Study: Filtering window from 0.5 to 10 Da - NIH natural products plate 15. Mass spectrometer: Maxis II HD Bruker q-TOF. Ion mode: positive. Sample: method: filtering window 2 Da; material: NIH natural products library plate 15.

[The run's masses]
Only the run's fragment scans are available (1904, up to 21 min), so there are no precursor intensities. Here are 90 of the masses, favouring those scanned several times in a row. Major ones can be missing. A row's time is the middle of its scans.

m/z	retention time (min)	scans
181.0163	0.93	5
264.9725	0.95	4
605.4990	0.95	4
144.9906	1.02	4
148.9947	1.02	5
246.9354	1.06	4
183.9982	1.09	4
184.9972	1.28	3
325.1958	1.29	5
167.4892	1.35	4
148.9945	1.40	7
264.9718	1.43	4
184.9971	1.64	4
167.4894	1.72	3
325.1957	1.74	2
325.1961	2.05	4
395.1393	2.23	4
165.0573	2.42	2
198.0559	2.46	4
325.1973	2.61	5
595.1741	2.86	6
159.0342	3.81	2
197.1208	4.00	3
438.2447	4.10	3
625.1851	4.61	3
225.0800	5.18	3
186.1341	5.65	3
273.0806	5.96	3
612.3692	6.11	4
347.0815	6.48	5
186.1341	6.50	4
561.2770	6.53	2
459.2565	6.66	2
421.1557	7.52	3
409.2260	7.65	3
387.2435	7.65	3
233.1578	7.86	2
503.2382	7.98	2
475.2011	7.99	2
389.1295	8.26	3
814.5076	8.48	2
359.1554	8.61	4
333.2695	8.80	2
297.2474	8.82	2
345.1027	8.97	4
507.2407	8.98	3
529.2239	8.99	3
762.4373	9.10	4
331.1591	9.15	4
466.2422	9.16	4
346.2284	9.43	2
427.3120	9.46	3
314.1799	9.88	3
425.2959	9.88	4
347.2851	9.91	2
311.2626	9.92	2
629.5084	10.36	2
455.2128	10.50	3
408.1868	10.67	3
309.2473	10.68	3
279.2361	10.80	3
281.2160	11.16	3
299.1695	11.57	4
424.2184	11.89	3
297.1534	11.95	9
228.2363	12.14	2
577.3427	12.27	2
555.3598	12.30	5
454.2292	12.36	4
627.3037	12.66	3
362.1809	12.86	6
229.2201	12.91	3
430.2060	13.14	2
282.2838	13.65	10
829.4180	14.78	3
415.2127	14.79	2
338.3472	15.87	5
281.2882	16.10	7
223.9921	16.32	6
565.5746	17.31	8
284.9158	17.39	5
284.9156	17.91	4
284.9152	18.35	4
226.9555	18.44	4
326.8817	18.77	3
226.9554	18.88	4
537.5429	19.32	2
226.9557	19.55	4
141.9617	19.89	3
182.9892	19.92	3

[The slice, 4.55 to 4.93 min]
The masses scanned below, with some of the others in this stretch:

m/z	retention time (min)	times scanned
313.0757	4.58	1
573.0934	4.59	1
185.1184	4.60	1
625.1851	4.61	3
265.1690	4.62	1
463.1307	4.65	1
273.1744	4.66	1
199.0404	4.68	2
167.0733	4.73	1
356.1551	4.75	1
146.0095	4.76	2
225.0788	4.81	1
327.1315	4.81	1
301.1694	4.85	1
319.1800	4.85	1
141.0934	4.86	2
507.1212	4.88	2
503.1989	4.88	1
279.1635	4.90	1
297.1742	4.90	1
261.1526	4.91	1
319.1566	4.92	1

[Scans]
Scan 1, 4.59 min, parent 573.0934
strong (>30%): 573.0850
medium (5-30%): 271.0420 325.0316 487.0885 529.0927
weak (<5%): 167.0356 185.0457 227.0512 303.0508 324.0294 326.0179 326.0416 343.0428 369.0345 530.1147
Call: Mass differences fit C3H2O3 to 487.0885. Fragment formulas: 529.0927 C23H22NaO13+, 325.0316 C15H10NaO7+, 271.0420 C9H12NaO8+, 185.0457 C8H9O5+. [M+Na]+ of C24H22O15; a weak lead is Quercetin 3-O-malonylglucoside, O=C(O)CC(=O)OCC1OC(Oc2c(-c3ccc(O)c(O)c3)oc3cc(O)cc(O)c3c2=O)C(O)C(O)C1O or something close to it. Class: Flavonoids.

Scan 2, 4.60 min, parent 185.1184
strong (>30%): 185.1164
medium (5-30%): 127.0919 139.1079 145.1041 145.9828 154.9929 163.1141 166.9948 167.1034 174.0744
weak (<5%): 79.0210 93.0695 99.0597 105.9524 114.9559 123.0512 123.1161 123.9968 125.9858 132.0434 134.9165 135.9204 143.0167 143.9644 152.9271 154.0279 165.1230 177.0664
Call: Best ion formula, uncertain: C10H17O3+. The call may need more than this one scan.

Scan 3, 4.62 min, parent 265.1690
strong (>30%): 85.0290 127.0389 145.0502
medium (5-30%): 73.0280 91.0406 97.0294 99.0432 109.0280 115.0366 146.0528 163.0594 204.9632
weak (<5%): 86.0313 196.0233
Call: Low-mass fragments fit 73.0280 C3H5O2+. No confident formula. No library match.

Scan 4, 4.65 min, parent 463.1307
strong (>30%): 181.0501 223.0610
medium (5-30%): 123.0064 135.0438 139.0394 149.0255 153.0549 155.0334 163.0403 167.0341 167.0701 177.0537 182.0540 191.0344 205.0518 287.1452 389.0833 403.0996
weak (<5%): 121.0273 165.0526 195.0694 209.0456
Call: Candidate ion formulas, none certain: C20H23N4O7S+, score 0.20. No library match.

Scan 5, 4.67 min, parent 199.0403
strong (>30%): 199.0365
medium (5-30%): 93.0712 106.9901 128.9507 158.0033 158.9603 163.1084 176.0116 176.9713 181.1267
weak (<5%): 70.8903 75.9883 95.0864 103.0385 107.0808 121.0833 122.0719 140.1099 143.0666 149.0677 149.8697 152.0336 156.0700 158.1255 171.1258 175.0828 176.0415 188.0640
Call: No confident formula. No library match.

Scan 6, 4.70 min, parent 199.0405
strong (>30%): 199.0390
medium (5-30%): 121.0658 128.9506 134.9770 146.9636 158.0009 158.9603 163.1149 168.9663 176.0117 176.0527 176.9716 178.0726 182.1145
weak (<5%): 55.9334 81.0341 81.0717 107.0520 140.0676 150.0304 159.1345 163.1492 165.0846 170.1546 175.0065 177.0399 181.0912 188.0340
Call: Low-mass fragments fit 121.0658 C8H9O+. No confident formula. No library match.

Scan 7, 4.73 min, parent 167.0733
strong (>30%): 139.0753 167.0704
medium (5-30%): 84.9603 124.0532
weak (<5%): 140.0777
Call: Ion C9H11O3+, likely [M+H]+ of C9H10O3; structure open.
Chance of each structure for C9H10O3 [M+H]+:
  3,4-Dimethoxybenzaldehyde, COc1ccc(C=O)cc1OC, p=0.23
  3,5-Dimethoxybenzaldehyde, COc1cc(C=O)cc(OC)c1, p=0.09
  2,5-Dimethoxybenzaldehyde, COc1ccc(OC)c(C=O)c1, p=0.06
  other, p=0.62

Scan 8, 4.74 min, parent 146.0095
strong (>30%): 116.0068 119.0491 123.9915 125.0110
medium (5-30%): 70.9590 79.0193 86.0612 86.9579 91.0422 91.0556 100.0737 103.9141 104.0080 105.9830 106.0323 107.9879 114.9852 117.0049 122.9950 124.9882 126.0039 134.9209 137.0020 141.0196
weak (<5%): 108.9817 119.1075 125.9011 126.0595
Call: Low-mass fragments fit 79.0193 C5H3O+. No confident formula. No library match.

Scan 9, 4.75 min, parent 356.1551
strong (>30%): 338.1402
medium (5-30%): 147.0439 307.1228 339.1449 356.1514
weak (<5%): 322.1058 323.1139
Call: Candidate ion formulas, none certain: C17H26NO5S+, score 0.19. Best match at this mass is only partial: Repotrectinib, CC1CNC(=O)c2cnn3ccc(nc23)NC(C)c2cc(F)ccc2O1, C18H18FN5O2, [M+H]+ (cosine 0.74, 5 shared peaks).

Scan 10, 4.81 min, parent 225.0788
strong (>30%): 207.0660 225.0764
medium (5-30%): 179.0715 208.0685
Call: Mass differences fit CH2O2 to 179.0715. Peaks explained: 207.0660 C11H11O4+, 179.0715 C10H11O3+. Ion C11H13O5+, likely [M+H]+ of C11H12O5; structure open.

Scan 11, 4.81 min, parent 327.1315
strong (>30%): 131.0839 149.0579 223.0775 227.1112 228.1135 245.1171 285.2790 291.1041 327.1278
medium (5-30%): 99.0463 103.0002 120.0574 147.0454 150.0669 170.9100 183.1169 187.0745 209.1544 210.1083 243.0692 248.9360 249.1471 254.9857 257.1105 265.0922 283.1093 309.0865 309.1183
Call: Mass differences fit H2O to 309.1183. No confident formula. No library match.

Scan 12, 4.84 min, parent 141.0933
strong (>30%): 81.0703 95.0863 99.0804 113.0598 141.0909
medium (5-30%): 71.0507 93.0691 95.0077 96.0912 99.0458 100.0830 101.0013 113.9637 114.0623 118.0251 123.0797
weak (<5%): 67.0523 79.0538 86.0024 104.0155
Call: Mass differences fit CH2O2 to 95.0863. Fragments: 123.0797 C8H11O+, 113.0598 C6H9O2+, 99.0804 C6H11O+, 95.0863 C7H11+, 93.0691 C7H9+, 81.0703 C6H9+. Ion C8H13O2+, likely [M+H]+ of C8H12O2; structure open.

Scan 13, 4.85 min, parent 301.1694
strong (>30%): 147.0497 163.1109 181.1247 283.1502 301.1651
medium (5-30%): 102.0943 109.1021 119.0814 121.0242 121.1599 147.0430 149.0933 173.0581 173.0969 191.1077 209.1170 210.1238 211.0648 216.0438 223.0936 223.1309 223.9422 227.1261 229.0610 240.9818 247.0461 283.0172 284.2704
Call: Low-mass fragments fit 109.1021 C8H13+. No confident formula. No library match.

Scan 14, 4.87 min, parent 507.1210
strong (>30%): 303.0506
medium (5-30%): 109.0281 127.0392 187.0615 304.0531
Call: Peaks explained: 303.0506 C15H11O7+, 187.0615 C8H11O5+, 127.0392 C6H7O3+, 109.0281 C6H5O2+. Likely Quercetin-3-O-glucosyl-6''-acetate, CC(=O)OCC1OC(Oc2c(-c3ccc(O)c(O)c3)oc3cc(O)cc(O)c3c2=O)C(O)C(O)C1O or a close isomer (C23H22O13, [M+H]+).
Chance of each structure for C23H22O13 [M+H]+:
  Quercetin-3-O-glucosyl-6''-acetate, CC(=O)OCC1OC(Oc2c(-c3ccc(O)c(O)c3)oc3cc(O)cc(O)c3c2=O)C(O)C(O)C1O, p=0.19
  other, p=0.81

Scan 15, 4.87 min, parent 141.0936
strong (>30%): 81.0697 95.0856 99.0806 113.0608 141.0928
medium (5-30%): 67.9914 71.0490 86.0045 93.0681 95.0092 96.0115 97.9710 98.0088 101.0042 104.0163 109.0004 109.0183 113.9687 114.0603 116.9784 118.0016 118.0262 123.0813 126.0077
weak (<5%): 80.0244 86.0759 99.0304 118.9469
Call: Mass differences fit H2O to 123.0813, C2H4 to 113.0608. Low-mass fragments fit 113.0608 C6H9O2+. No confident formula. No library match.

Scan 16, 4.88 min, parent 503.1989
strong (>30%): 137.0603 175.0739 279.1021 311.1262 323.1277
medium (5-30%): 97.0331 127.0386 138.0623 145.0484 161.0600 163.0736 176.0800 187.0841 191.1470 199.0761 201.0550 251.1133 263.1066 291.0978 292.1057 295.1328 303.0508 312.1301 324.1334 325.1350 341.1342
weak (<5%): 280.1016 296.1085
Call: Assigned product ions: 323.1277 C20H19O4+, 311.1262 C19H19O4+, 279.1021 C18H15O3+, 137.0603 C8H9O2+. The ion is C26H31O10+.

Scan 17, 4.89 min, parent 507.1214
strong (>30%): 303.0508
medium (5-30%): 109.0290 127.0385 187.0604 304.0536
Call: Fragments: 303.0508 C15H11O7+, 187.0604 C8H11O5+, 109.0290 C6H5O2+. Likely Quercetin-3-O-glucosyl-6''-acetate, CC(=O)OCC1OC(Oc2c(-c3ccc(O)c(O)c3)oc3cc(O)cc(O)c3c2=O)C(O)C(O)C1O or a close isomer (C23H22O13, [M+H]+).
Chance of each structure for C23H22O13 [M+H]+:
  Quercetin-3-O-glucosyl-6''-acetate, CC(=O)OCC1OC(Oc2c(-c3ccc(O)c(O)c3)oc3cc(O)cc(O)c3c2=O)C(O)C(O)C1O, p=0.19
  other, p=0.81

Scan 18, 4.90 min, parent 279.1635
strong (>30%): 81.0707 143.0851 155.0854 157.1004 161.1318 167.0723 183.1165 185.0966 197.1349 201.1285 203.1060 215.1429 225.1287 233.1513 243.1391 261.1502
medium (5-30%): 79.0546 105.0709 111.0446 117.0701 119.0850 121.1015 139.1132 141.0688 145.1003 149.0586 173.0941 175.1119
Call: Fragment formulas: 261.1502 C16H21O3+, 243.1391 C16H19O2+, 215.1429 C15H19O+, 203.1060 C13H15O2+, 185.0966 C13H13O+, 157.1004 C12H13+. Best ion formula, uncertain: C16H23O4+.

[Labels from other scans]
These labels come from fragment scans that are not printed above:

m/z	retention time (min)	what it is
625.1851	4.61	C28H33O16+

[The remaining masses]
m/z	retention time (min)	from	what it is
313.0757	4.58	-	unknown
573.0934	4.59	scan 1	tentatively Quercetin 3-O-malonylglucoside or an isomer, C24H22O15 [M+Na]+
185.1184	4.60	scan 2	tentatively C10H17O3+
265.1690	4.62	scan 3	unknown
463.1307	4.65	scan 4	unknown
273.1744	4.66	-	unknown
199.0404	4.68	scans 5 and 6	unknown
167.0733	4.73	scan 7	probably C9H10O3 [M+H]+
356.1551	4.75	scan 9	unknown
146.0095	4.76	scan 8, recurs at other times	unknown (perhaps background, or a peak's tail)
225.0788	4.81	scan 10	probably C11H12O5 [M+H]+
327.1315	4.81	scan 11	unknown
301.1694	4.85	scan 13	unknown
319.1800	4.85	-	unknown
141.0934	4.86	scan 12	probably C8H12O2 [M+H]+
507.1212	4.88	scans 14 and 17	likely Quercetin-3-O-glucosyl-6''-acetate or an isomer, C23H22O13 [M+H]+
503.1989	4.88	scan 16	C26H31O10+
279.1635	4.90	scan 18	tentatively C16H23O4+
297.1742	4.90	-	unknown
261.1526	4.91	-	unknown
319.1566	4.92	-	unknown